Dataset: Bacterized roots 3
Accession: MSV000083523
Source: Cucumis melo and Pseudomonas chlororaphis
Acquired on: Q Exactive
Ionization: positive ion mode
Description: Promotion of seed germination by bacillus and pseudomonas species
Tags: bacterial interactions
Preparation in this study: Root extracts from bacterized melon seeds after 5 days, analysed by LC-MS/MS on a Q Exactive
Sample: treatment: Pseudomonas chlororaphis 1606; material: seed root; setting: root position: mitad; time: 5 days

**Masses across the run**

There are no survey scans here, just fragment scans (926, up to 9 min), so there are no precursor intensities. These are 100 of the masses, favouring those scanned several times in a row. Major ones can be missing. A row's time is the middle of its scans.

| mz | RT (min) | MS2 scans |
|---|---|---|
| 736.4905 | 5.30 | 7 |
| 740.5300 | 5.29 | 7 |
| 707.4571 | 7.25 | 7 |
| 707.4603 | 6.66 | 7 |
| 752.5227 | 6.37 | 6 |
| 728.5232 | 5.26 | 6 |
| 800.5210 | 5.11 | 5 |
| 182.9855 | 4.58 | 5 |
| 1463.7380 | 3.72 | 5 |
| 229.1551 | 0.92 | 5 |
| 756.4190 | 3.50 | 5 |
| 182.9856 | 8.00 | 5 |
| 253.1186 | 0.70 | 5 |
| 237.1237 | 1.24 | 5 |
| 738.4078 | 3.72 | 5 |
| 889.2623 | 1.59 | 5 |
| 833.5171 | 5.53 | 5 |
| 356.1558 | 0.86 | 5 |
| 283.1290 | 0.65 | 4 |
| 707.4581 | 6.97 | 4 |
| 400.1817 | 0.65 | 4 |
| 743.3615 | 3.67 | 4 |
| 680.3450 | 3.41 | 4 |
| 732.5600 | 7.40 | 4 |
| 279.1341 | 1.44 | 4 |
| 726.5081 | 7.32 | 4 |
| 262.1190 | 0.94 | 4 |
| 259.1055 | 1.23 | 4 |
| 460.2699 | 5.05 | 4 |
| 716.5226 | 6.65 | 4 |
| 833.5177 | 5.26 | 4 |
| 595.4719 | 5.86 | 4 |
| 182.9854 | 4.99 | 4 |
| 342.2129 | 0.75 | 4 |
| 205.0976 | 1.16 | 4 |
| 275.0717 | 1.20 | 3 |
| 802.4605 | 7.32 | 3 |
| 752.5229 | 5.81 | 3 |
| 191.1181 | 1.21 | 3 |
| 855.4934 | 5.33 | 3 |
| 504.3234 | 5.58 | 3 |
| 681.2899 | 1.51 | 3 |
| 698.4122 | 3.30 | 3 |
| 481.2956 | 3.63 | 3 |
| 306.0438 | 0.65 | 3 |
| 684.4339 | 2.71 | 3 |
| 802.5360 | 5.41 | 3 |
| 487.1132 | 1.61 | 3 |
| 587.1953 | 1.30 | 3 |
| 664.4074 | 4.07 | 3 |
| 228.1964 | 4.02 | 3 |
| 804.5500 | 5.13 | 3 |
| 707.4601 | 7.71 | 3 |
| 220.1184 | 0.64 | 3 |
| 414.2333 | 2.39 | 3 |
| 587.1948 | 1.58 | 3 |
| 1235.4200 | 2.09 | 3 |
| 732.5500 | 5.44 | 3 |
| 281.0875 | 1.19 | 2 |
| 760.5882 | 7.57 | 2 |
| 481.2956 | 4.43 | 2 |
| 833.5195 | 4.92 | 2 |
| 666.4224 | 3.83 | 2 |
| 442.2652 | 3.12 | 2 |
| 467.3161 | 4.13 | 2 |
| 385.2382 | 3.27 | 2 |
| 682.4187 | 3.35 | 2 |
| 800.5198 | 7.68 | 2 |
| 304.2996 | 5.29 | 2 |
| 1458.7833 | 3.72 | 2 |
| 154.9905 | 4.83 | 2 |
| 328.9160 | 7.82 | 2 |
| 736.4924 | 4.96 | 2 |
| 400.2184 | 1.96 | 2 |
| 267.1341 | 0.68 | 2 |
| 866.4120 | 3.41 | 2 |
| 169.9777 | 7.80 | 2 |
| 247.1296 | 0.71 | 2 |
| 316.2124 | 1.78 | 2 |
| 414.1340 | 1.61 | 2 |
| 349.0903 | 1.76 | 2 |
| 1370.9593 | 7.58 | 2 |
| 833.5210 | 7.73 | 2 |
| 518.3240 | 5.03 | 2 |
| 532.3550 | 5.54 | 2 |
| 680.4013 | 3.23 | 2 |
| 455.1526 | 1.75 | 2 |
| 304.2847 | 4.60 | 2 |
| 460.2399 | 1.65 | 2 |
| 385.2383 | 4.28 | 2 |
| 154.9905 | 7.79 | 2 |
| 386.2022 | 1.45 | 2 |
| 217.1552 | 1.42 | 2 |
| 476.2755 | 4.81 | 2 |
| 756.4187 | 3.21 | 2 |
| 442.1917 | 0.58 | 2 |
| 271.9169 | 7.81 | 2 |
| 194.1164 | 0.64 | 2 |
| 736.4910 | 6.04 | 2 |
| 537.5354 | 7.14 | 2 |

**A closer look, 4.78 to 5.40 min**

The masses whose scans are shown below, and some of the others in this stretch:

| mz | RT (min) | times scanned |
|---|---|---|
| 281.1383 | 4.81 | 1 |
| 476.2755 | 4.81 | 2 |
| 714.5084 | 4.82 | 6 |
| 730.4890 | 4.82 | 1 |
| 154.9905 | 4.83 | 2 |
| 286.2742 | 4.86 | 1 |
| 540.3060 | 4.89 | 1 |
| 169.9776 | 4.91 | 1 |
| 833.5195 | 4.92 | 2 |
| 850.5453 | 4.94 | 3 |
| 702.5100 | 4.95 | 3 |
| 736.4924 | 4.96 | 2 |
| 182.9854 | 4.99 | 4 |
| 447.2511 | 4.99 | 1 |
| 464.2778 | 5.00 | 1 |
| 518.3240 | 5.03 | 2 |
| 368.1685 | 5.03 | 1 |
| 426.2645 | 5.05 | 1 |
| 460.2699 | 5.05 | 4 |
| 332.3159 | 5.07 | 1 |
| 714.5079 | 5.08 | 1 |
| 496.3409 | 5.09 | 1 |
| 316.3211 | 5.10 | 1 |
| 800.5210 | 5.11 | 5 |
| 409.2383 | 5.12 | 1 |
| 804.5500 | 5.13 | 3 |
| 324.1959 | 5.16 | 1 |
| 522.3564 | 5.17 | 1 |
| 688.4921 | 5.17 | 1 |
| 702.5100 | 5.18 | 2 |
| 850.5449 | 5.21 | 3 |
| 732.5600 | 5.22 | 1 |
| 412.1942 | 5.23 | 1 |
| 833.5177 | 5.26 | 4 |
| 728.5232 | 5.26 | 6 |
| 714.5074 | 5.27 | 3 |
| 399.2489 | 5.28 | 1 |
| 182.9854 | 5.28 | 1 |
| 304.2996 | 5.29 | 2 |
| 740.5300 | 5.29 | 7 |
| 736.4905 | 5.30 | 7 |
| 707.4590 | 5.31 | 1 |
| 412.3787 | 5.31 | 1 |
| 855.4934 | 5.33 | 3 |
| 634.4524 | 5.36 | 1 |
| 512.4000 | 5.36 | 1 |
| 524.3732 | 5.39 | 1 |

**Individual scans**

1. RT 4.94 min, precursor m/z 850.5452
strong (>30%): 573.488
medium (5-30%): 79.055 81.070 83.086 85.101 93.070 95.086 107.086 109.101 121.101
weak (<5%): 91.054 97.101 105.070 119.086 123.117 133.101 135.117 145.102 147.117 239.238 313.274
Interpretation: [M+NH4]+ of PI 34:3, C43H77O13P (rule-based lipid annotation). Only the total of carbons and double bonds is known.
Peak assignments:
- 79.055: C6H7+
- 81.070: C6H9+
- 83.086: C6H11+
- 85.101: C6H13+
- 91.054: C7H7+
- 93.070: C7H9+
- 95.086: C7H11+
- 107.086: C8H11+
- 109.101: C8H13+
- 121.101: C9H13+
- 135.117: C10H15+
- 573.488: C37H65O4+

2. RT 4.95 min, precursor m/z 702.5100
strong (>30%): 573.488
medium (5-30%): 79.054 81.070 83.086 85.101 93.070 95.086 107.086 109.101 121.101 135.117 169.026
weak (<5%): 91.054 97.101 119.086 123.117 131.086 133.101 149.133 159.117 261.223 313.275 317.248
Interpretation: Composition C38H73NO8P+; not identified further. Class: Glycerophospholipids.
Peak assignments:
- 79.054: C6H7+
- 81.070: C6H9+
- 83.086: C6H11+
- 85.101: C6H13+
- 91.054: C7H7+
- 93.070: C7H9+
- 95.086: C7H11+
- 107.086: C8H11+
- 109.101: C8H13+
- 121.101: C9H13+
- 135.117: C10H15+
- 169.026: C4H10O5P+
- 313.275: C19H37O3+
- 573.488: C37H65O4+

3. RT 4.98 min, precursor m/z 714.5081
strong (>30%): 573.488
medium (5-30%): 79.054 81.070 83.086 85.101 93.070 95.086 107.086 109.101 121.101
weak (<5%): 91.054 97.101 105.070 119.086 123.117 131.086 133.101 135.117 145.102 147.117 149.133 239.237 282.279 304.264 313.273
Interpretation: phosphatidylethanolamine; PE 34:3; C39H72NO8P; [M+H]+. Only the total of carbons and double bonds is known.
Peak assignments:
- 79.054: C6H7+
- 81.070: C6H9+
- 83.086: C6H11+
- 85.101: C6H13+
- 91.054: C7H7+
- 93.070: C7H9+
- 95.086: C7H11+
- 107.086: C8H11+
- 109.101: C8H13+
- 121.101: C9H13+
- 135.117: C10H15+
- 304.264: C20H34NO+
- 573.488: C37H65O4+

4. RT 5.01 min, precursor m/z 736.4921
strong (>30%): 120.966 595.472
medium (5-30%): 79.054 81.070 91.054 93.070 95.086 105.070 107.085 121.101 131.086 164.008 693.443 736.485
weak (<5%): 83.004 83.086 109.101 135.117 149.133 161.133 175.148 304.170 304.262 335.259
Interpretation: Level 3: PE 36:6 | C41H70NO8P | [M+H]+.
Peak assignments:
- 79.054: C6H7+
- 81.070: C6H9+
- 91.054: C7H7+
- 93.070: C7H9+
- 95.086: C7H11+
- 105.070: C8H9+
- 107.085: C8H11+
- 121.101: C9H13+
- 131.086: C10H11+
- 135.117: C10H15+
- 149.133: C11H17+
- 595.472: C39H63O4+
- 736.485: C41H71NO8P+ (precursor)

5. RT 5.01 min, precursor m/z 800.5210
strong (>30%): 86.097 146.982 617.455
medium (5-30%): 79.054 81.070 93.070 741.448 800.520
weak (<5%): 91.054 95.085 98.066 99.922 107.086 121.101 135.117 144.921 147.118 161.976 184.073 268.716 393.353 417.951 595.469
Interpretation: Likely formula C44H76NO8P ([M+Na]+, ion C44H76NNaO8P+). Class: Glycerophospholipids.
Peak assignments:
- 79.054: C6H7+
- 81.070: C6H9+
- 86.097: C5H12N+
- 91.054: C7H7+
- 93.070: C7H9+
- 95.085: C7H11+
- 107.086: C8H11+
- 146.982: C2H5NaO4P+
- 741.448: C41H67NaO8P+ (loss of C3H9N)
- 800.520: C44H76NNaO8P+ (precursor)

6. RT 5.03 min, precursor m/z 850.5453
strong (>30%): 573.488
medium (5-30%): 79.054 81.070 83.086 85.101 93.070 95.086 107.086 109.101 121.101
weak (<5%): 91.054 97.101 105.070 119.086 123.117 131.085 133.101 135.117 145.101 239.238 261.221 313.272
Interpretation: Lipid: PI 34:3 (C43H77O13P, [M+NH4]+). Sum composition; the individual chains are not resolved.
Peak assignments:
- 79.054: C6H7+
- 81.070: C6H9+
- 83.086: C6H11+
- 85.101: C6H13+
- 93.070: C7H9+
- 95.086: C7H11+
- 107.086: C8H11+
- 109.101: C8H13+
- 121.101: C9H13+
- 135.117: C10H15+
- 573.488: C37H65O4+

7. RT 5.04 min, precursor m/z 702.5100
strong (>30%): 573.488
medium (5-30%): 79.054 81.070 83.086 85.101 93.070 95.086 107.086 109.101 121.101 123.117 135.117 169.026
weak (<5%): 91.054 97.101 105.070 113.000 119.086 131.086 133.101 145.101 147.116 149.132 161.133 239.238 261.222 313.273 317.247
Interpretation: Composition C38H73NO8P+; not identified further. Class: Glycerophospholipids.
Peak assignments:
- 79.054: C6H7+
- 81.070: C6H9+
- 83.086: C6H11+
- 85.101: C6H13+
- 93.070: C7H9+
- 95.086: C7H11+
- 107.086: C8H11+
- 109.101: C8H13+
- 121.101: C9H13+
- 123.117: C9H15+
- 135.117: C10H15+
- 169.026: C4H10O5P+
- 313.273: C19H37O3+
- 573.488: C37H65O4+

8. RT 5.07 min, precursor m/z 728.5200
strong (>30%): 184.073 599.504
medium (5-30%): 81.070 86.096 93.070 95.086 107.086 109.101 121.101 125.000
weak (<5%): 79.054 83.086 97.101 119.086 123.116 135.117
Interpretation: [M+H]+ of PC 32:3, C40H74NO8P (rule-based lipid annotation). Only the total of carbons and double bonds is known.
Peak assignments:
- 81.070: C6H9+
- 86.096: C5H12N+
- 93.070: C7H9+
- 95.086: C7H11+
- 107.086: C8H11+
- 109.101: C8H13+
- 121.101: C9H13+
- 125.000: C2H6O4P+
- 184.073: C5H15NO4P+
- 599.504: C39H67O4+

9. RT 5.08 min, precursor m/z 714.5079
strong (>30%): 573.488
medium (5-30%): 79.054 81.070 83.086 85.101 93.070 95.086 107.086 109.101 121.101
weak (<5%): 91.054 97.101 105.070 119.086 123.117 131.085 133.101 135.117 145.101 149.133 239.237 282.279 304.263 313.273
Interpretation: phosphatidylethanolamine; PE 34:3; C39H72NO8P; [M+H]+.
Peak assignments:
- 79.054: C6H7+
- 81.070: C6H9+
- 83.086: C6H11+
- 85.101: C6H13+
- 91.054: C7H7+
- 93.070: C7H9+
- 95.086: C7H11+
- 97.101: C7H13+
- 107.086: C8H11+
- 109.101: C8H13+
- 121.101: C9H13+
- 123.117: C9H15+
- 135.117: C10H15+
- 304.263: C20H34NO+
- 573.488: C37H65O4+

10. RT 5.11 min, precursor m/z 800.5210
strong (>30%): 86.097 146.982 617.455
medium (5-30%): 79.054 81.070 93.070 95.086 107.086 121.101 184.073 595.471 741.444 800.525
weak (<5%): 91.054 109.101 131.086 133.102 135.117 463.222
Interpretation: Likely formula C44H76NO8P ([M+Na]+, ion C44H76NNaO8P+). Class: Glycerophospholipids.
Peak assignments:
- 79.054: C6H7+
- 81.070: C6H9+
- 86.097: C5H12N+
- 93.070: C7H9+
- 95.086: C7H11+
- 107.086: C8H11+
- 121.101: C9H13+
- 146.982: C2H5NaO4P+
- 463.222: C23H37NaO6P+
- 741.444: C41H67NaO8P+ (loss of C3H9N)
- 800.525: C44H76NNaO8P+ (precursor)

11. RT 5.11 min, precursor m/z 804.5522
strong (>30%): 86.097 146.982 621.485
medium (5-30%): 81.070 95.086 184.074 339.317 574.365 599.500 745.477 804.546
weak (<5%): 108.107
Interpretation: Likely formula C44H80NO8P ([M+Na]+, ion C44H80NNaO8P+). Class: Glycerophospholipids.
Peak assignments:
- 81.070: C6H9+
- 86.097: C5H12N+
- 95.086: C7H11+
- 146.982: C2H5NaO4P+
- 574.365: C31H54NNaO5P+
- 599.500: C37H68NaO4+
- 745.477: C41H71NaO8P+ (loss of C3H9N)
- 804.546: C44H80NNaO8P+ (precursor)

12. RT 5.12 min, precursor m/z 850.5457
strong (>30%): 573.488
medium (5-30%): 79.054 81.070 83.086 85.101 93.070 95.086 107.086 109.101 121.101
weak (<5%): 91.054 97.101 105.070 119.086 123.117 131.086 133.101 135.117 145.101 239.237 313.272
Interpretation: Fragments are those of a phosphatidylinositol. Mass fits PI 34:3, C43H77O13P, as [M+NH4]+. Sum composition; the individual chains are not resolved.
Peak assignments:
- 79.054: C6H7+
- 81.070: C6H9+
- 83.086: C6H11+
- 85.101: C6H13+
- 93.070: C7H9+
- 95.086: C7H11+
- 107.086: C8H11+
- 109.101: C8H13+
- 121.101: C9H13+
- 135.117: C10H15+
- 573.488: C37H65O4+

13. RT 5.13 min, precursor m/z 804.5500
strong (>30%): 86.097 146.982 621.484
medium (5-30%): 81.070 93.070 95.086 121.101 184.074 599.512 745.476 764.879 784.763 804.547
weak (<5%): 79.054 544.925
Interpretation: Likely formula C44H80NO8P ([M+Na]+, ion C44H80NNaO8P+). Class: Glycerophospholipids.
Peak assignments:
- 79.054: C6H7+
- 81.070: C6H9+
- 86.097: C5H12N+
- 93.070: C7H9+
- 95.086: C7H11+
- 121.101: C9H13+
- 146.982: C2H5NaO4P+
- 745.476: C41H71NaO8P+ (loss of C3H9N)
- 804.547: C44H80NNaO8P+ (precursor)

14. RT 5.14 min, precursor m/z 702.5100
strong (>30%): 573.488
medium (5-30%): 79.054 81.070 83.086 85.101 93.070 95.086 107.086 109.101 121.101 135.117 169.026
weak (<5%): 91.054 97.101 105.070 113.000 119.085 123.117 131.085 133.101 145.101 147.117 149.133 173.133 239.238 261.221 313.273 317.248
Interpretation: Composition C38H73NO8P+; not identified further. Class: Glycerophospholipids.
Peak assignments:
- 79.054: C6H7+
- 81.070: C6H9+
- 83.086: C6H11+
- 85.101: C6H13+
- 91.054: C7H7+
- 93.070: C7H9+
- 95.086: C7H11+
- 97.101: C7H13+
- 105.070: C8H9+
- 107.086: C8H11+
- 109.101: C8H13+
- 121.101: C9H13+
- 123.117: C9H15+
- 135.117: C10H15+
- 169.026: C4H10O5P+
- 573.488: C37H65O4+

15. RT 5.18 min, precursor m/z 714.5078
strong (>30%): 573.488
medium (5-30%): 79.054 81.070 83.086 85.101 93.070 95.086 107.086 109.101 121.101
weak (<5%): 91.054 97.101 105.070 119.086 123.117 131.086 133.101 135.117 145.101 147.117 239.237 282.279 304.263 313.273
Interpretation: phosphatidylethanolamine; PE 34:3; C39H72NO8P; [M+H]+.
Peak assignments:
- 79.054: C6H7+
- 81.070: C6H9+
- 83.086: C6H11+
- 85.101: C6H13+
- 91.054: C7H7+
- 93.070: C7H9+
- 95.086: C7H11+
- 107.086: C8H11+
- 109.101: C8H13+
- 121.101: C9H13+
- 135.117: C10H15+
- 304.263: C20H34NO+
- 573.488: C37H65O4+

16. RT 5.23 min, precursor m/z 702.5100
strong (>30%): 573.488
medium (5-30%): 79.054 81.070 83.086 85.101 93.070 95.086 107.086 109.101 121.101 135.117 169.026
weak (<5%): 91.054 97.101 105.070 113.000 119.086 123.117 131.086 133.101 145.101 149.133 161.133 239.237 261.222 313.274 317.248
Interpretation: Composition C38H73NO8P+; not identified further. Class: Glycerophospholipids.
Peak assignments:
- 79.054: C6H7+
- 81.070: C6H9+
- 83.086: C6H11+
- 85.101: C6H13+
- 91.054: C7H7+
- 93.070: C7H9+
- 95.086: C7H11+
- 107.086: C8H11+
- 109.101: C8H13+
- 121.101: C9H13+
- 135.117: C10H15+
- 169.026: C4H10O5P+
- 573.488: C37H65O4+

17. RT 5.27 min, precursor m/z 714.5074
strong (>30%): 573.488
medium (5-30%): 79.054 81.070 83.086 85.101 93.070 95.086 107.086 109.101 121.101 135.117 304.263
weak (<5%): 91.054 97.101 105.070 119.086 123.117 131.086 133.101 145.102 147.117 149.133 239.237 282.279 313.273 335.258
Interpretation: [M+H]+ of PE 34:3, C39H72NO8P (rule-based lipid annotation).
Peak assignments:
- 79.054: C6H7+
- 81.070: C6H9+
- 83.086: C6H11+
- 85.101: C6H13+
- 91.054: C7H7+
- 93.070: C7H9+
- 95.086: C7H11+
- 97.101: C7H13+
- 107.086: C8H11+
- 109.101: C8H13+
- 121.101: C9H13+
- 123.117: C9H15+
- 135.117: C10H15+
- 304.263: C20H34NO+
- 573.488: C37H65O4+

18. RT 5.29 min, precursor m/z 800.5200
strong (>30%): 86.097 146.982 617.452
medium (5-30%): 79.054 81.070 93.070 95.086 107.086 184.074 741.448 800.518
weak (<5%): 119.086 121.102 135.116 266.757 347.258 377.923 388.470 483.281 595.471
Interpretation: Likely formula C44H76NO8P ([M+Na]+, ion C44H76NNaO8P+). Class: Glycerophospholipids.
Peak assignments:
- 79.054: C6H7+
- 81.070: C6H9+
- 86.097: C5H12N+
- 93.070: C7H9+
- 95.086: C7H11+
- 107.086: C8H11+
- 146.982: C2H5NaO4P+
- 741.448: C41H67NaO8P+ (loss of C3H9N)
- 800.518: C44H76NNaO8P+ (precursor)

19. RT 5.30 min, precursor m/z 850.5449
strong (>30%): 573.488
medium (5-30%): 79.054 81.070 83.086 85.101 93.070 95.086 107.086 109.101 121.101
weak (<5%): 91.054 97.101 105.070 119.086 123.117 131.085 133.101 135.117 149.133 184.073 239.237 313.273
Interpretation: phosphatidylinositol; PI 34:3; C43H77O13P; [M+NH4]+.
Peak assignments:
- 79.054: C6H7+
- 81.070: C6H9+
- 83.086: C6H11+
- 85.101: C6H13+
- 91.054: C7H7+
- 93.070: C7H9+
- 95.086: C7H11+
- 107.086: C8H11+
- 109.101: C8H13+
- 121.101: C9H13+
- 573.488: C37H65O4+

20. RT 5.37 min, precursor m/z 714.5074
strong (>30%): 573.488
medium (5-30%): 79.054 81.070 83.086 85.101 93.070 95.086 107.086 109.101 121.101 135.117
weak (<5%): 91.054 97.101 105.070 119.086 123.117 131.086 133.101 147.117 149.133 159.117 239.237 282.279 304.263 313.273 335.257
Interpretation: [M+H]+ of PE 34:3, C39H72NO8P (rule-based lipid annotation).
Peak assignments:
- 79.054: C6H7+
- 81.070: C6H9+
- 83.086: C6H11+
- 85.101: C6H13+
- 91.054: C7H7+
- 93.070: C7H9+
- 95.086: C7H11+
- 97.101: C7H13+
- 107.086: C8H11+
- 109.101: C8H13+
- 121.101: C9H13+
- 135.117: C10H15+
- 304.263: C20H34NO+
- 573.488: C37H65O4+

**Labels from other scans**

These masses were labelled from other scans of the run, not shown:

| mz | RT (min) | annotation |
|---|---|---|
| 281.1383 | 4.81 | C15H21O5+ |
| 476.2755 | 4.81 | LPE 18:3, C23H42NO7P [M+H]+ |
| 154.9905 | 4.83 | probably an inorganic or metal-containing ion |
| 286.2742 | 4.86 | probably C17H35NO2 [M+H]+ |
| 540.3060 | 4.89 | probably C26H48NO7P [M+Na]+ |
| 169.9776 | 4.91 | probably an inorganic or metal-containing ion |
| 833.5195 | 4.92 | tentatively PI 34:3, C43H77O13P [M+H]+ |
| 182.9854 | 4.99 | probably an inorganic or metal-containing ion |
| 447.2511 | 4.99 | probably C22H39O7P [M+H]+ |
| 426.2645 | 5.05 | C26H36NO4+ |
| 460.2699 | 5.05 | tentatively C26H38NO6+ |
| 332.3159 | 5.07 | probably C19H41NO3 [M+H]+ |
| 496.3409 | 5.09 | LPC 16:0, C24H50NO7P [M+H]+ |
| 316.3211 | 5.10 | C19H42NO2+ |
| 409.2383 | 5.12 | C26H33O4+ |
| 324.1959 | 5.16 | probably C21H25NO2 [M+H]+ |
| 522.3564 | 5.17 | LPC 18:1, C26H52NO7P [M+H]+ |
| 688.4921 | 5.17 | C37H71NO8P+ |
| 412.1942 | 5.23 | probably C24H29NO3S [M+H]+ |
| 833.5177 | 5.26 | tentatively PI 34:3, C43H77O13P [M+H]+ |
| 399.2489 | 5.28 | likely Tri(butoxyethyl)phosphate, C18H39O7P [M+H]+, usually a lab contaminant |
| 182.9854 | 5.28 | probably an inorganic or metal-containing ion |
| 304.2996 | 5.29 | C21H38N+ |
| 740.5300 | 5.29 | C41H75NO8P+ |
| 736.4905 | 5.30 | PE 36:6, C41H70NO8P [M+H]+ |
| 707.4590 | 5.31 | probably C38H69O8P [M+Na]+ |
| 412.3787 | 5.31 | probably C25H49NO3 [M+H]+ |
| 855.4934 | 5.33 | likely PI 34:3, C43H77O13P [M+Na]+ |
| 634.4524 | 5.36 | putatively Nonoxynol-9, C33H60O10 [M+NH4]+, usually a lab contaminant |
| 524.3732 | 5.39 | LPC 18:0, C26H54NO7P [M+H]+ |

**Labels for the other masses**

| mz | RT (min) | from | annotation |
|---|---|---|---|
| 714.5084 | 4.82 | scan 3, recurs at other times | PE 34:3, C39H72NO8P [M+H]+ (perhaps background, or a peak's tail) |
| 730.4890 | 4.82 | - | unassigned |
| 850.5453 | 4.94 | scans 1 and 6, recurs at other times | PI 34:3, C43H77O13P [M+NH4]+ (perhaps background, or a peak's tail) |
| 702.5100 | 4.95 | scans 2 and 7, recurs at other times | C38H73NO8P+ (perhaps background, or a peak's tail) |
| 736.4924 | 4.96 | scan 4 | PE 36:6, C41H70NO8P [M+H]+ |
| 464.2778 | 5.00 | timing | probably [M+NH4]+ of the molecule that gives 447.2511 (C22H39O7P) |
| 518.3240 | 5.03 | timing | probably [M+Na]+ of the molecule that gives 496.3409 (LPC 16:0) |
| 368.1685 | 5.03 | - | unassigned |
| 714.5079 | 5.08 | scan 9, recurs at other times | PE 34:3, C39H72NO8P [M+H]+ (perhaps background, or a peak's tail) |
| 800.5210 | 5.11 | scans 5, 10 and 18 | probably C44H76NO8P [M+Na]+ |
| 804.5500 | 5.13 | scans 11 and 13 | probably C44H80NO8P [M+Na]+ |
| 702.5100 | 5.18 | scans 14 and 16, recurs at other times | C38H73NO8P+ (perhaps background, or a peak's tail) |
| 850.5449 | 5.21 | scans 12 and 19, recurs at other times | PI 34:3, C43H77O13P [M+NH4]+ (perhaps background, or a peak's tail) |
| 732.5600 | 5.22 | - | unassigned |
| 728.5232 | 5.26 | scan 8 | PC 32:3, C40H74NO8P [M+H]+ |
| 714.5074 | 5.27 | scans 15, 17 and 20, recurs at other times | PE 34:3, C39H72NO8P [M+H]+ (perhaps background, or a peak's tail) |
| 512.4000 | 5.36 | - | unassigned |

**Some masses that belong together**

- At 4.99 min, 2 masses probably come from one molecule, C22H39O7P: 447.2511 [M+H]+ and 464.2778 [M+NH4]+.
- At 5.09 min, 2 masses probably come from one molecule, LPC 16:0 (C24H50NO7P): 496.3409 [M+H]+ and 518.3240 [M+Na]+.